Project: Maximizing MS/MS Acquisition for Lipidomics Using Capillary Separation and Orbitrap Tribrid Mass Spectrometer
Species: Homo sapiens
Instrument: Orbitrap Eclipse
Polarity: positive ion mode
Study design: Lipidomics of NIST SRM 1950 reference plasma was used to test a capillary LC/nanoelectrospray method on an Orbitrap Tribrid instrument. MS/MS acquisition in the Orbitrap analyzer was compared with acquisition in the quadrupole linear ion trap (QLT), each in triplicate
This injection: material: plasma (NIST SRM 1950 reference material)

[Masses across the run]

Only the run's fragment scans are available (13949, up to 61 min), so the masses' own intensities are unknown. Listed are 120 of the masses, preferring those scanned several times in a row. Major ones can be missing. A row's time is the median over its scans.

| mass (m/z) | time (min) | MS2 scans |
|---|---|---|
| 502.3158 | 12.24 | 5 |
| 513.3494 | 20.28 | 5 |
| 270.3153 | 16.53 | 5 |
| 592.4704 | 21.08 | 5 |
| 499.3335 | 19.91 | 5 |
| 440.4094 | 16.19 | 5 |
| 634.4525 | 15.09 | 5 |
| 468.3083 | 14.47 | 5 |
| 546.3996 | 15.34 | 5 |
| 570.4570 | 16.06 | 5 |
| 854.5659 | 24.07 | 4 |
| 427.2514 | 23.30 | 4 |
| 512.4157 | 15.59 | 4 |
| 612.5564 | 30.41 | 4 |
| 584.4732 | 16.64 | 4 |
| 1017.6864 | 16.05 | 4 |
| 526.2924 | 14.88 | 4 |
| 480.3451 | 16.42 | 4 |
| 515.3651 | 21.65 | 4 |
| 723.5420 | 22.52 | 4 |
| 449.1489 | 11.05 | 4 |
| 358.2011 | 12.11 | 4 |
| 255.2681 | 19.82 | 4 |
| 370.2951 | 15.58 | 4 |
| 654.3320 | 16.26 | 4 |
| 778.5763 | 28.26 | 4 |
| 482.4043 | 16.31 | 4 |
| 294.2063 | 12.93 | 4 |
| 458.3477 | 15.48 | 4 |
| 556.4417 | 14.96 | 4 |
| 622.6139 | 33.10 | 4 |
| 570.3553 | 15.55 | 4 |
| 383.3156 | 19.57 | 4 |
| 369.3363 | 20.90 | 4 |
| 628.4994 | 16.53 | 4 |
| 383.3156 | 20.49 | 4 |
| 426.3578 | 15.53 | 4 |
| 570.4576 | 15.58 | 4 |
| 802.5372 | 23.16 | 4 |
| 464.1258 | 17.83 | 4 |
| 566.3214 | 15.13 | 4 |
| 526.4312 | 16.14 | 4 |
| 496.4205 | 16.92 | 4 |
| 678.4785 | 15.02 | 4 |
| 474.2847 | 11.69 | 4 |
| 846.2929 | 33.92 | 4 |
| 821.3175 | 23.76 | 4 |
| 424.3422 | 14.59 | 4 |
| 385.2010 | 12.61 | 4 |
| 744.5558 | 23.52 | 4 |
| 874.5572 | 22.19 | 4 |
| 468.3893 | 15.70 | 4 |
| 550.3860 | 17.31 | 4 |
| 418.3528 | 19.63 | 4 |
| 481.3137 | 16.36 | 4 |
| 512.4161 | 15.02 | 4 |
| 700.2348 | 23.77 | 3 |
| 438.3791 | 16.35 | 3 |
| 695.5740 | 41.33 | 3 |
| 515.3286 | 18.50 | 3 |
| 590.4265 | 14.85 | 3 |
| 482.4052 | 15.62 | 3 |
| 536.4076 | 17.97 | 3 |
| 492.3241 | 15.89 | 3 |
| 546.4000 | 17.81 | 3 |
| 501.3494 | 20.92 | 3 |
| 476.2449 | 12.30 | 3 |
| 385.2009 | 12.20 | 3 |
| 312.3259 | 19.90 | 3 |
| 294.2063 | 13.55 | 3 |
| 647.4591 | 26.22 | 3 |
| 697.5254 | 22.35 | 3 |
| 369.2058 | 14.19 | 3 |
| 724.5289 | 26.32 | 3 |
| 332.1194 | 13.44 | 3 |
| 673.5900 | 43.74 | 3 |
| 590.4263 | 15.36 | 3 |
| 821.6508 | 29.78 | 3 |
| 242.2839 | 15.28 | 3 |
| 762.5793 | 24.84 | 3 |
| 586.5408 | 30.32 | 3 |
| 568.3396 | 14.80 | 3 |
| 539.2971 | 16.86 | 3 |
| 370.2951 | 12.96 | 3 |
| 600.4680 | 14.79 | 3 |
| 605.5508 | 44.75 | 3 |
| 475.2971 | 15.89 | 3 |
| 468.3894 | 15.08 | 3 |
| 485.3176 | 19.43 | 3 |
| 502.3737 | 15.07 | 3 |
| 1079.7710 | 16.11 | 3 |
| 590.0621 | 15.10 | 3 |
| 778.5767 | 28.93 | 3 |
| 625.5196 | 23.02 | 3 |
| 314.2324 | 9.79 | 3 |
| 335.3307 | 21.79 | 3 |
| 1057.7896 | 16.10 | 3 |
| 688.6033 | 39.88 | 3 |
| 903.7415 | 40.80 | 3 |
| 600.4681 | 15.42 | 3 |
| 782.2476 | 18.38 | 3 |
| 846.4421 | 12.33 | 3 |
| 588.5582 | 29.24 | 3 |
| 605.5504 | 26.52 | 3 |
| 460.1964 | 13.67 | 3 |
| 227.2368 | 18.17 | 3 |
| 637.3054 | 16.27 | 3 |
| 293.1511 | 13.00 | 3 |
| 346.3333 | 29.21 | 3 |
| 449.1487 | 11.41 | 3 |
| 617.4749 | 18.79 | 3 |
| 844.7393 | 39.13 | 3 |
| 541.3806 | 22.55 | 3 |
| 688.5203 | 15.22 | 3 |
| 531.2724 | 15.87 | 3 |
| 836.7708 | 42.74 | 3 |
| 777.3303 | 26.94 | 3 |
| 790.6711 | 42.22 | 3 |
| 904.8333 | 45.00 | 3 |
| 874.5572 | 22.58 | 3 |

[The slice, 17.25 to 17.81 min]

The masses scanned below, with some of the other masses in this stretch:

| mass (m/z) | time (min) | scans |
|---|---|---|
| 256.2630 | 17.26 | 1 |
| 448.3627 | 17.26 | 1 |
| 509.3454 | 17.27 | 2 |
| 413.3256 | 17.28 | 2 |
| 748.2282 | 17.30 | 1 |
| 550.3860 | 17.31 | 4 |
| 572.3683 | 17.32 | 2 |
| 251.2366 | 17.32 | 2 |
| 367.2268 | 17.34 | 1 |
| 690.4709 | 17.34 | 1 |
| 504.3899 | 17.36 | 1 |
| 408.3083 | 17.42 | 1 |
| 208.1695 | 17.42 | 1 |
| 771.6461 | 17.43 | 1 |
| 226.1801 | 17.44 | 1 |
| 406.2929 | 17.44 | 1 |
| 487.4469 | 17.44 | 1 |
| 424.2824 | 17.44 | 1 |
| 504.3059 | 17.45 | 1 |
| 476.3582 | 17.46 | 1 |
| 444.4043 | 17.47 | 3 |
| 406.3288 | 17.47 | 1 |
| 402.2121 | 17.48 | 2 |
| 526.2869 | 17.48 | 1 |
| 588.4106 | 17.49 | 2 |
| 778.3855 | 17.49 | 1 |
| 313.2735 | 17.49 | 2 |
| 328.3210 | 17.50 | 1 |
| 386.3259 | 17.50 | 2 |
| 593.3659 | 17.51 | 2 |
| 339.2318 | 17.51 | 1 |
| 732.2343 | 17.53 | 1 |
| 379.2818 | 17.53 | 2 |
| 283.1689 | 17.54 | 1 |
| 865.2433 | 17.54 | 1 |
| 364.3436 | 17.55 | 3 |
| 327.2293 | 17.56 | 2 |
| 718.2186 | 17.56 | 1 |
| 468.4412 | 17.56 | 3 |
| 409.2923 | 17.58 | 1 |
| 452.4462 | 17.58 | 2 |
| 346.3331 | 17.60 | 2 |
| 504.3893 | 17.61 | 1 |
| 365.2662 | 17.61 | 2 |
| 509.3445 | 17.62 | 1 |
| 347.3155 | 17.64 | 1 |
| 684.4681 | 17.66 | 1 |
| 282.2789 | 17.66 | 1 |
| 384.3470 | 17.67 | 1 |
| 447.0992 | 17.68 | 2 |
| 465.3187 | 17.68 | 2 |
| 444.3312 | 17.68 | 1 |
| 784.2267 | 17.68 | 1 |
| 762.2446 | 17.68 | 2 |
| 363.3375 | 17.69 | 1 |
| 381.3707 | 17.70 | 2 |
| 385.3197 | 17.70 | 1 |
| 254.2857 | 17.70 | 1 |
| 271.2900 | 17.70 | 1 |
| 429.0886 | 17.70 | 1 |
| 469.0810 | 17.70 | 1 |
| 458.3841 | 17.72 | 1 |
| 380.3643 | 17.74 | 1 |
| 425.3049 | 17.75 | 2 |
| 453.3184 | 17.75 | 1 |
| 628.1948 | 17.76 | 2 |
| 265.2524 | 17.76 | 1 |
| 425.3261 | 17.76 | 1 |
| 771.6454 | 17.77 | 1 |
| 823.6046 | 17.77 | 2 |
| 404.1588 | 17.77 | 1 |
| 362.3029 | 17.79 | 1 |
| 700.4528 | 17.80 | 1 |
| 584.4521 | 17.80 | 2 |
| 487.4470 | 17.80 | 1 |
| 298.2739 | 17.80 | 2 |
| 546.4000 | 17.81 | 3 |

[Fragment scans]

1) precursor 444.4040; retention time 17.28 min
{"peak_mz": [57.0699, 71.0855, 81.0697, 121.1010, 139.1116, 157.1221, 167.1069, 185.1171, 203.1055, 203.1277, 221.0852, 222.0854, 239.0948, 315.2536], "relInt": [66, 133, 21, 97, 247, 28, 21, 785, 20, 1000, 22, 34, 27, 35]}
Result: Likely formula C26H50O4 ([M+NH4]+, ion C26H54NO4+). Likely class: Fatty Acyls.
Fragment ions: 57.0699 C4H9+ | 71.0855 C5H11+ | 121.1010 C9H13+ | 139.1116 C9H15O+ | 185.1171 C10H17O3+ | 203.1277 C10H19O4+
Ranked candidates for C26H50O4 [M+NH4]+: bis (2ethylhexyl) sebacate, CCCCC(CC)COC(=O)CCCCCCCCC(=O)OCC(CC)CCCC (0.22) | Dioctyl sebacate, CCCCCCCCOC(=O)CCCCCCCCC(=O)OCCCCCCCC (0.08) | none of these (0.70)

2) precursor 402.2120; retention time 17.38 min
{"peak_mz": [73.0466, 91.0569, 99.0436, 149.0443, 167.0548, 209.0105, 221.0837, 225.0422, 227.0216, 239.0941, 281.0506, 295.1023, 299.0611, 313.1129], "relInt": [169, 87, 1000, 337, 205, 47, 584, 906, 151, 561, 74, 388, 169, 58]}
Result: Reads as siloxane background ion.

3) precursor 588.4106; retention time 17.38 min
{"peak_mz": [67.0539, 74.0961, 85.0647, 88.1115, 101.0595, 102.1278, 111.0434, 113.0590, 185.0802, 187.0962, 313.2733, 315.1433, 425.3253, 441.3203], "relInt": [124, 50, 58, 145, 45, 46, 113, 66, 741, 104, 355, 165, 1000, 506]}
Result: Ion formula probably C31H58NO9+. This ion alone may not settle the call.
Fragment ions: 67.0539 C5H7+ | 85.0647 C5H9O+ | 101.0595 C5H9O2+ | 111.0434 C6H7O2+ | 113.0590 C6H9O2+ | 185.0802 C9H13O4+ | 187.0962 C9H15O4+ | 313.2733 C19H37O3+ | 315.1433 C15H23O7+ | 425.3253 C25H45O5+ | 441.3203 C25H45O6+

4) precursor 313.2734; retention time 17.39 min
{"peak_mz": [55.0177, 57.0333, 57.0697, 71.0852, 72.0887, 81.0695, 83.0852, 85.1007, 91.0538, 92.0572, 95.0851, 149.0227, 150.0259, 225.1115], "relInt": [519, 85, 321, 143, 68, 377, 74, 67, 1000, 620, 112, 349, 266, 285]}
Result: The ion is C19H37O3+. This scan alone may not settle the call.
Fragment ions: 55.0177 C3H3O+ | 57.0333 C3H5O+ | 57.0697 C4H9+ | 71.0852 C5H11+ | 81.0695 C6H9+ | 83.0852 C6H11+ | 85.1007 C6H13+ | 91.0538 C7H7+ | 95.0851 C7H11+

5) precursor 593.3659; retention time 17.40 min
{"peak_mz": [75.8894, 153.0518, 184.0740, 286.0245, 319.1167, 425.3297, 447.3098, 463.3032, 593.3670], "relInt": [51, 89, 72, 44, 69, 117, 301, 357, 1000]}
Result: Ion formula probably C31H54NaO9+.
Fragment ions: 153.0518 C6H10NaO3+ | 319.1167 C17H19O6+ | 447.3098 C27H43O5+ | 593.3670 C31H54NaO9+ (precursor)

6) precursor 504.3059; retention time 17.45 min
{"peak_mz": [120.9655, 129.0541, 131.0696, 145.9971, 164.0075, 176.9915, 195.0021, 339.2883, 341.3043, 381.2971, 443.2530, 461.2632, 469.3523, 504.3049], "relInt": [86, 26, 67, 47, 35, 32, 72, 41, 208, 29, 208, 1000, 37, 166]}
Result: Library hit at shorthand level: LPE 18:0 | C23H48NO7P | [M+Na]+. Branching and the place of the chain on the backbone are not determined. Compound class: lysophosphatidylethanolamine.
Fragment ions: 145.9971 C2H6NNaO3P+ | 164.0075 C2H8NNaO4P+ | 176.9915 C3H7NaO5P+ | 195.0021 C3H9NaO6P+ | 341.3043 C21H41O3+ | 381.2971 C21H42NaO4+ | 443.2530 C21H41NaO6P+ | 461.2632 C21H43NaO7P+ | 504.3049 C23H48NNaO7P+ (precursor)

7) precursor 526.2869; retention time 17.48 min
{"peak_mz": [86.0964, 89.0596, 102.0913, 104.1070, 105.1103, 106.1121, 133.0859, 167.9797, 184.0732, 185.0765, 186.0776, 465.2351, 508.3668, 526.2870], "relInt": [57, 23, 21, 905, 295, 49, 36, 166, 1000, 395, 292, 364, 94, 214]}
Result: Elutes with scan 6, and the two masses fit one molecule, C23H48NO7P, as [M+Na]+ there and [M+2Na-H]+ here. Without that clue: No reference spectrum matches. No confident formula. By mass alone: 104.1070 C5H14NO+, 86.0964 C5H12N+. Commonly read as 104.1070 (choline), though other structures fit.

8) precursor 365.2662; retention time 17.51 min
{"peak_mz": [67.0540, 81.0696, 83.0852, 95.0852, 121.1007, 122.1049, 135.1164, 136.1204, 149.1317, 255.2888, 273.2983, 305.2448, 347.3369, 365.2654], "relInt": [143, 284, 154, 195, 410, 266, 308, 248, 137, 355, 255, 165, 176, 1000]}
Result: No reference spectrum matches. No confident formula. Precursor loses C2H4O2 to 305.2448. By mass alone: 149.1317 C11H17+, 135.1164 C10H15+, 121.1007 C9H13+, 95.0852 C7H11+, 83.0852 C6H11+, 81.0696 C6H9+, 67.0540 C5H7+.

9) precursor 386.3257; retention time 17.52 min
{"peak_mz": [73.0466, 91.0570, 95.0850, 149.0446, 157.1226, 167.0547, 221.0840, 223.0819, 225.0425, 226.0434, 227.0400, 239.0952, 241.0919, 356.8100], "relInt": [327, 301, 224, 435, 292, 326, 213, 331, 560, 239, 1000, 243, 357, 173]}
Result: Reads as siloxane background ion.

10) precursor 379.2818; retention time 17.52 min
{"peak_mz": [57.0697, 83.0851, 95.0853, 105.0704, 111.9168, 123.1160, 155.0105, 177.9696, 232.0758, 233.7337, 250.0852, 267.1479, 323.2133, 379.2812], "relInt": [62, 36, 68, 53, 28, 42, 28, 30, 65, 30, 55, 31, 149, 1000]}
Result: The ion is C21H40NaO4+. This ion alone may not settle the call.

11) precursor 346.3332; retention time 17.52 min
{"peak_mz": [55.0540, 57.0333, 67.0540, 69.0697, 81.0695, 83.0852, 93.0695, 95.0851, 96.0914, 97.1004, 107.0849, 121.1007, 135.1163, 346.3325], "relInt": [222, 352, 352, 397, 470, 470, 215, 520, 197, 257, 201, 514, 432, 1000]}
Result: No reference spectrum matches. No confident formula. By mass alone: 135.1163 C10H15+, 121.1007 C9H13+, 107.0849 C8H11+, 97.1004 C7H13+, 95.0851 C7H11+, 93.0695 C7H9+, 83.0852 C6H11+, 81.0695 C6H9+, 69.0697 C5H9+, 67.0540 C5H7+, 57.0333 C3H5O+, 55.0540 C4H7+.

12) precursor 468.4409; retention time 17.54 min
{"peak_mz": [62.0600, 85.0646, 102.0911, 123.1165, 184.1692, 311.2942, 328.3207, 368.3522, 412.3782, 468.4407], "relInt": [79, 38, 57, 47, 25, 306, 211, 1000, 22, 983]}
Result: Likely CCCCCCCCCCCCCCCCCC(=O)OCCN1C(C)(C)CC(O)CC1(C)C or a close isomer (C29H57NO3, [M+H]+). Likely class: Fatty Acyls.
Fragment ions: 62.0600 C2H8NO+ | 102.0911 C5H12NO+ | 123.1165 C9H15+ | 311.2942 C20H39O2+ | 328.3207 C20H42NO2+ | 368.3522 C23H46NO2+ | 468.4407 C29H58NO3+ (precursor)

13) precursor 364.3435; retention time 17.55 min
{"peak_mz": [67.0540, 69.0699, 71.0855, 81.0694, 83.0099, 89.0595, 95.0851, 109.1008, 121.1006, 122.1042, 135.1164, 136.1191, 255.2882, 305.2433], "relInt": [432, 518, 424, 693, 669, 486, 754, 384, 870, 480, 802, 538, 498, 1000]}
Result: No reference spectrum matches. No confident formula. By mass alone: 135.1164 C10H15+, 121.1006 C9H13+, 109.1008 C8H13+, 95.0851 C7H11+, 89.0595 C4H9O2+, 81.0694 C6H9+, 71.0855 C5H11+, 69.0699 C5H9+, 67.0540 C5H7+. Commonly read as 89.0595 (polyethylene glycol unit), though other structures fit.

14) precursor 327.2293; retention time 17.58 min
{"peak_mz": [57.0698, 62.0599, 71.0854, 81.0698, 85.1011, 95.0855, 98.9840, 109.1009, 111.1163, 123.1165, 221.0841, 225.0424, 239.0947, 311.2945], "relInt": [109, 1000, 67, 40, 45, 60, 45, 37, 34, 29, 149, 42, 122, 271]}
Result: Ion formula probably C20H32NaO2+. This ion alone may not settle the call. Much of the strong signal is not assigned to this ion.

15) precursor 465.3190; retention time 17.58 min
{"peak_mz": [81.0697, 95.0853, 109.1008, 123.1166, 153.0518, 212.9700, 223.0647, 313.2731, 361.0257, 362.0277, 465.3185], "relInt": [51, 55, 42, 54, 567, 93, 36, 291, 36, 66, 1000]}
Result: Reads as siloxane background ion. This scan alone may not settle the call.

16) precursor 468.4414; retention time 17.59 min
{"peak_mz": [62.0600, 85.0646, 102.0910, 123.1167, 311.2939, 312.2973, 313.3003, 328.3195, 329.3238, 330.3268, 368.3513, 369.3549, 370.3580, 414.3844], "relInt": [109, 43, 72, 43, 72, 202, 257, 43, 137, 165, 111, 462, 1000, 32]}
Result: Ion formula probably C29H58NO3+.

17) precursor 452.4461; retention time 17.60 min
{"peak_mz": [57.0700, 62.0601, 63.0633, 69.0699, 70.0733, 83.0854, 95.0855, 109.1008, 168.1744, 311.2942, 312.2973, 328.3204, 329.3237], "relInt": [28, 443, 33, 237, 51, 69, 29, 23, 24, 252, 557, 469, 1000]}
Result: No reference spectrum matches. No confident formula. By mass alone: 83.0854 C6H11+, 69.0699 C5H9+, 62.0601 C2H8NO+.

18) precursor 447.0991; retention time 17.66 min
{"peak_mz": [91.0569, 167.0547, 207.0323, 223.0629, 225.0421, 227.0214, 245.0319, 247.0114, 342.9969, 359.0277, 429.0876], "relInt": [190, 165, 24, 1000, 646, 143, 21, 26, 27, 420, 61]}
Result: Reads as siloxane background ion.

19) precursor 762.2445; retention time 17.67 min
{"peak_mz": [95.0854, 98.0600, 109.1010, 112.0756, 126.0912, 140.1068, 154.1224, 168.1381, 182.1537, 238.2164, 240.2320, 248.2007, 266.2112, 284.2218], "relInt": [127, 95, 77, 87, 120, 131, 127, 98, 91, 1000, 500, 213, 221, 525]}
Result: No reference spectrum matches. No confident formula. By mass alone: 168.1381 C10H18NO+, 154.1224 C9H16NO+, 140.1068 C8H14NO+, 126.0912 C7H12NO+, 112.0756 C6H10NO+, 109.1010 C8H13+, 98.0600 C5H8NO+, 95.0854 C7H11+.

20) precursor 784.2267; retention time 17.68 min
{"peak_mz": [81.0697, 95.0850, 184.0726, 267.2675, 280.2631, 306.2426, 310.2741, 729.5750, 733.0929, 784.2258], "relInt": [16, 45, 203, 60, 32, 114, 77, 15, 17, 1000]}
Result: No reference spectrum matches. No confident formula. By mass alone: 95.0850 C7H11+, 81.0697 C6H9+.

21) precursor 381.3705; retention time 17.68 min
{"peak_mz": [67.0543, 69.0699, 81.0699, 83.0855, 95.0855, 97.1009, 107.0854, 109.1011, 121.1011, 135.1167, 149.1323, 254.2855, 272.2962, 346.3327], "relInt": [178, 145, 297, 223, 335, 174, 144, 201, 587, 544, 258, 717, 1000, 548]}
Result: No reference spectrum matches. No confident formula. Precursor loses H2O + NH3 to 346.3327. By mass alone: 149.1323 C11H17+, 135.1167 C10H15+, 121.1011 C9H13+, 109.1011 C8H13+, 107.0854 C8H11+, 97.1009 C7H13+, 95.0855 C7H11+, 83.0855 C6H11+, 81.0699 C6H9+, 69.0699 C5H9+, 67.0543 C5H7+.

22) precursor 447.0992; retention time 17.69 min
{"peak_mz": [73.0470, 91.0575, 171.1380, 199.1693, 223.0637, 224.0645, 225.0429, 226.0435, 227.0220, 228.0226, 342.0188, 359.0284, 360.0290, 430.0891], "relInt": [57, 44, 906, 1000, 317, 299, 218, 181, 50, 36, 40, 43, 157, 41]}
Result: Reads as siloxane background ion. This scan alone may not settle the call.

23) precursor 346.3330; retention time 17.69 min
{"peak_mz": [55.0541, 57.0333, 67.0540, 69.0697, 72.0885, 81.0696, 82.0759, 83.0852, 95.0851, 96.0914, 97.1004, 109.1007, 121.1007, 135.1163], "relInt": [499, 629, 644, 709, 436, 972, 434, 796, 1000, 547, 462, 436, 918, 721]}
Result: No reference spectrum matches. No confident formula. By mass alone: 135.1163 C10H15+, 121.1007 C9H13+, 109.1007 C8H13+, 97.1004 C7H13+, 95.0851 C7H11+, 83.0852 C6H11+, 81.0696 C6H9+, 69.0697 C5H9+, 67.0540 C5H7+, 57.0333 C3H5O+, 55.0541 C4H7+.

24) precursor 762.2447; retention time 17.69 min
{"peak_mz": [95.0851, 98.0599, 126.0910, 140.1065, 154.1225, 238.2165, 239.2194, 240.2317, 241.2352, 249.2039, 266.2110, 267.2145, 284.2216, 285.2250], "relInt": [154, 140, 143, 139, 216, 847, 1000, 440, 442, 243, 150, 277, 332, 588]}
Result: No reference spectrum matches. No confident formula. By mass alone: 154.1225 C9H16NO+, 140.1065 C8H14NO+, 126.0910 C7H12NO+, 98.0599 C5H8NO+, 95.0851 C7H11+.

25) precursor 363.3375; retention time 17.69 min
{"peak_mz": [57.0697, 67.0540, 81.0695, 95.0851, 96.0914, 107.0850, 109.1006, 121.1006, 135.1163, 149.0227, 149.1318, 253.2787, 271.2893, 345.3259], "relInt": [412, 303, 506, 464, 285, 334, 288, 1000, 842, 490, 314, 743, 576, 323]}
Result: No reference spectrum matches. No confident formula. Precursor loses H2O to 345.3259. By mass alone: 149.1318 C11H17+, 135.1163 C10H15+, 121.1006 C9H13+, 109.1006 C8H13+, 107.0850 C8H11+, 95.0851 C7H11+, 81.0695 C6H9+, 67.0540 C5H7+, 57.0697 C4H9+.

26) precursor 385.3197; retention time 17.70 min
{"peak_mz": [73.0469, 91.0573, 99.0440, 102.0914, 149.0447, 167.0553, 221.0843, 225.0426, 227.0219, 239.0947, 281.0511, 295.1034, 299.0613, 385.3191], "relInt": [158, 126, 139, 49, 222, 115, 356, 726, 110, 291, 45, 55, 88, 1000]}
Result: Reads as siloxane background ion.

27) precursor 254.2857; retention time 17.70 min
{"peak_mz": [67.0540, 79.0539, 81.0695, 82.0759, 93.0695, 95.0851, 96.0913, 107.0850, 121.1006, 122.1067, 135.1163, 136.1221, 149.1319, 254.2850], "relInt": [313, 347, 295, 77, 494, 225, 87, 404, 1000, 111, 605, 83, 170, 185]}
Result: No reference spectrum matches. No confident formula.

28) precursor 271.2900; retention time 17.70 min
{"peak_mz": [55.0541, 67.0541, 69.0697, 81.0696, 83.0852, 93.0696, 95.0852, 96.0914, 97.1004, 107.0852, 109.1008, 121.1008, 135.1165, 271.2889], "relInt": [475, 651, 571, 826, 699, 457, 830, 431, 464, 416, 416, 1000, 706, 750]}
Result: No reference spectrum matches. No confident formula. By mass alone: 69.0697 C5H9+, 67.0541 C5H7+, 55.0541 C4H7+.

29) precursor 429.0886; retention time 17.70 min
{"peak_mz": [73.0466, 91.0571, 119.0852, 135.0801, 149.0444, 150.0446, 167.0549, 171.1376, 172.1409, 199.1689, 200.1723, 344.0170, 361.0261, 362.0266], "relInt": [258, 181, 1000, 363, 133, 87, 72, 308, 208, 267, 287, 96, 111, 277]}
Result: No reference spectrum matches. No confident formula. Precursor loses C5H8 to 361.0261. By mass alone: 171.1376 C10H19O2+, 149.0444 C5H9O5+, 135.0801 C9H11O+, 119.0852 C9H11+.

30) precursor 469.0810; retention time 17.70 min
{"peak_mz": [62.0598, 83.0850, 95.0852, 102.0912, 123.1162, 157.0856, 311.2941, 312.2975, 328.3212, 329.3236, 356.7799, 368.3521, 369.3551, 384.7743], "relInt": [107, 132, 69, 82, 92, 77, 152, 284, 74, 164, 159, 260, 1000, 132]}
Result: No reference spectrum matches. No confident formula. By mass alone: 157.0856 C8H13O3+, 123.1162 C9H15+, 102.0912 C5H12NO+, 95.0852 C7H11+, 83.0850 C6H11+, 62.0598 C2H8NO+.

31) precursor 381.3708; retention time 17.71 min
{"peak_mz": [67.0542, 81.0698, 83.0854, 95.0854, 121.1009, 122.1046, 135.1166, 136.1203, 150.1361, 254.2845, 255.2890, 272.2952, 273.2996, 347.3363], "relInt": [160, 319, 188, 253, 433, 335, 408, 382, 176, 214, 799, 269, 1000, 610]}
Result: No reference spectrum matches. No confident formula. By mass alone: 135.1166 C10H15+, 121.1009 C9H13+, 95.0854 C7H11+, 83.0854 C6H11+, 81.0698 C6H9+, 67.0542 C5H7+.

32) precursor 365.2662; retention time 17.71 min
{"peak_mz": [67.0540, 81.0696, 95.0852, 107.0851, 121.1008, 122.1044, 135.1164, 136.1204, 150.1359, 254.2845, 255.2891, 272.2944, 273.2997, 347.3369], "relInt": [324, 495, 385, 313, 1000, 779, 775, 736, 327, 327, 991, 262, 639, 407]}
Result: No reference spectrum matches. No confident formula. By mass alone: 135.1164 C10H15+, 121.1008 C9H13+, 107.0851 C8H11+, 95.0852 C7H11+, 81.0696 C6H9+, 67.0540 C5H7+.

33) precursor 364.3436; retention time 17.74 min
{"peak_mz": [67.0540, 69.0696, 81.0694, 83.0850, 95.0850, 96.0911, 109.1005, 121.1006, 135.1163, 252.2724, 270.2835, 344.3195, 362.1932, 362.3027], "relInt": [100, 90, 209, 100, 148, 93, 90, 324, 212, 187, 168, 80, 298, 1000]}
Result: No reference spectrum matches. No confident formula. By mass alone: 135.1163 C10H15+, 121.1006 C9H13+, 109.1005 C8H13+, 95.0850 C7H11+, 83.0850 C6H11+, 81.0694 C6H9+, 69.0696 C5H9+, 67.0540 C5H7+.

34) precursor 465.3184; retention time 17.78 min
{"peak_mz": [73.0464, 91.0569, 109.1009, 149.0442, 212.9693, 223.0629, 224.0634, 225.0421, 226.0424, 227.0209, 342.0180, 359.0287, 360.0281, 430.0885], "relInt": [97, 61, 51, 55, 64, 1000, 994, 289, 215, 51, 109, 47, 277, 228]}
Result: Reads as siloxane background ion.

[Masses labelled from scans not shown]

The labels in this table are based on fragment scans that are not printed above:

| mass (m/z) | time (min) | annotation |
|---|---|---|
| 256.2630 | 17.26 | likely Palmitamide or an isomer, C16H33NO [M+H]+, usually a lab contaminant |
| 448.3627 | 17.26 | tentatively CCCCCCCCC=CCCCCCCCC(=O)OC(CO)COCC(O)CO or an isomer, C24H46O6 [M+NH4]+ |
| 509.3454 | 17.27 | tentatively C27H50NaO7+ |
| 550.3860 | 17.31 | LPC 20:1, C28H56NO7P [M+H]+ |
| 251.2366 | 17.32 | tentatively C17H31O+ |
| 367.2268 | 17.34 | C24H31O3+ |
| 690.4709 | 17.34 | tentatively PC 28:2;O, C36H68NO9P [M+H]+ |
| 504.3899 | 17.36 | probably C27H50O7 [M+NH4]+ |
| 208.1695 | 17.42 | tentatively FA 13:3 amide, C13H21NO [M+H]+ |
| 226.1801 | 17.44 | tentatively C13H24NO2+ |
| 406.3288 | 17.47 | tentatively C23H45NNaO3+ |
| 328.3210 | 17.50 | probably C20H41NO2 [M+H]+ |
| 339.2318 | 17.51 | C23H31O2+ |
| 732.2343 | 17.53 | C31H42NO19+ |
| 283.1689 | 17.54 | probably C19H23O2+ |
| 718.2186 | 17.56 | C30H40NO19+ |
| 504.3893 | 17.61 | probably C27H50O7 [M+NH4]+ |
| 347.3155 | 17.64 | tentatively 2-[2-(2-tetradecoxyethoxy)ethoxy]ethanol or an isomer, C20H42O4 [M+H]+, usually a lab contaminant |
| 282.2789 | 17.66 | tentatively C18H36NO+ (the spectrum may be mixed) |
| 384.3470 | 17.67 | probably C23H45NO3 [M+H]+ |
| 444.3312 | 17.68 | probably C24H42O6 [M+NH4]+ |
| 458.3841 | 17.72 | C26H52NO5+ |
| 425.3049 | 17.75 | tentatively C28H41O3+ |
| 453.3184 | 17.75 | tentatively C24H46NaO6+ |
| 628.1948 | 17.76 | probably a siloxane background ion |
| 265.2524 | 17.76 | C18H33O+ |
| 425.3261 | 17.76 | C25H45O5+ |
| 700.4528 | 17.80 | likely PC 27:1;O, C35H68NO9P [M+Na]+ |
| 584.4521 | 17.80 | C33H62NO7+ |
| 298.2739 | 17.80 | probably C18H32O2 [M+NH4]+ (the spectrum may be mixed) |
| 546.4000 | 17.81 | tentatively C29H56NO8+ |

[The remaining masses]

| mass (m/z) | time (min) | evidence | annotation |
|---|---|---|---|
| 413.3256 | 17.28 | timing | probably [M+H-H2O]+ of the molecule that gives 448.3627 (tentatively CCCCCCCCC=CCCCCCCCC(=O)OC(CO)COCC(O)CO or an isomer) |
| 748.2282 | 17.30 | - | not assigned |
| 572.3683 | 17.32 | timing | probably [M+Na]+ of the molecule that gives 550.3860 (LPC 20:1) |
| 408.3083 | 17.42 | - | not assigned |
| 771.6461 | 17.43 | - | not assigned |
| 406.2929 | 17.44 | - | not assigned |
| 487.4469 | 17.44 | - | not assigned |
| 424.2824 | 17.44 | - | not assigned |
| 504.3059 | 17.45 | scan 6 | putatively LPE 18:0, C23H48NO7P [M+Na]+ |
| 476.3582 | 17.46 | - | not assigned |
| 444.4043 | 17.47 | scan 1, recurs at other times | probably C26H50O4 [M+NH4]+ (perhaps background, or a peak's tail) |
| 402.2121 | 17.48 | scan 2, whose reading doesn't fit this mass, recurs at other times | not assigned (perhaps background, or a peak's tail) |
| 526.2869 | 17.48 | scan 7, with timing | probably [M+2Na-H]+ of the molecule that gives 504.3059 (putatively LPE 18:0) |
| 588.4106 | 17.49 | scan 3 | tentatively C31H58NO9+ |
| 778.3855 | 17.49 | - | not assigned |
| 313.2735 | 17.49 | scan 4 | probably C19H37O3+ |
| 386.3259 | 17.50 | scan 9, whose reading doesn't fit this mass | not assigned |
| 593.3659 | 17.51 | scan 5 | tentatively C31H54NaO9+ |
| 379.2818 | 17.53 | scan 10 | probably C21H40NaO4+ |
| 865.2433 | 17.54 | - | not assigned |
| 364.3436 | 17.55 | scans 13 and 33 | not assigned |
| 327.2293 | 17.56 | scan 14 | tentatively C20H32NaO2+ (the spectrum may be mixed) |
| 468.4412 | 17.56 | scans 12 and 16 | likely CCCCCCCCCCCCCCCCCC(=O)OCCN1C(C)(C)CC(O)CC1(C)C or an isomer, C29H57NO3 [M+H]+, usually a lab contaminant |
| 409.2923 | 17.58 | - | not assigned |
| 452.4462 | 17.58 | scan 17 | not assigned |
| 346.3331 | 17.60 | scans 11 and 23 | not assigned |
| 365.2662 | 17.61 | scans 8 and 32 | not assigned |
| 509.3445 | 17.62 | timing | probably [M+Na]+ of the molecule that gives 504.3893 (C27H50O7) |
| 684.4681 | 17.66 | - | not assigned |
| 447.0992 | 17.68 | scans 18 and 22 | probably a siloxane background ion |
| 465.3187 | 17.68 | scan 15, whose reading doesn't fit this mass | not assigned |
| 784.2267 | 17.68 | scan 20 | not assigned |
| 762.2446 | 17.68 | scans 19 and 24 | not assigned |
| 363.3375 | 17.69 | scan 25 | not assigned |
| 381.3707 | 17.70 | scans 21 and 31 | not assigned |
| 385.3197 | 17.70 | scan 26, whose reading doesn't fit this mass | not assigned |
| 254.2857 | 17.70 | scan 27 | not assigned |
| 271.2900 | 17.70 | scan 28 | not assigned |
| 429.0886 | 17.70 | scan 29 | not assigned |
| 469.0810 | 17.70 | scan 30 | not assigned |
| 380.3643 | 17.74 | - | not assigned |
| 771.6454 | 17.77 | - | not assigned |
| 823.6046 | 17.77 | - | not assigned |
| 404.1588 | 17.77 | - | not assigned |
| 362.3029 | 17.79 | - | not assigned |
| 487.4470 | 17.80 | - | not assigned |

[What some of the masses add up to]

- At 17.26 min, 2 masses probably come from one molecule, tentatively CCCCCCCCC=CCCCCCCCC(=O)OC(CO)COCC(O)CO or an isomer (C24H46O6): 448.3627 [M+NH4]+ and 413.3256 [M+H-H2O]+.
- At 17.31 min, 2 masses probably come from one molecule, LPC 20:1 (C28H56NO7P): 550.3860 [M+H]+ and 572.3683 [M+Na]+.
- At 17.45 min, 2 masses probably come from one molecule, putatively LPE 18:0 (C23H48NO7P): 504.3059 [M+Na]+ and 526.2869 [M+2Na-H]+.
- At 17.61 min, 2 masses probably come from one molecule, C27H50O7: 504.3893 [M+NH4]+ and 509.3445 [M+Na]+.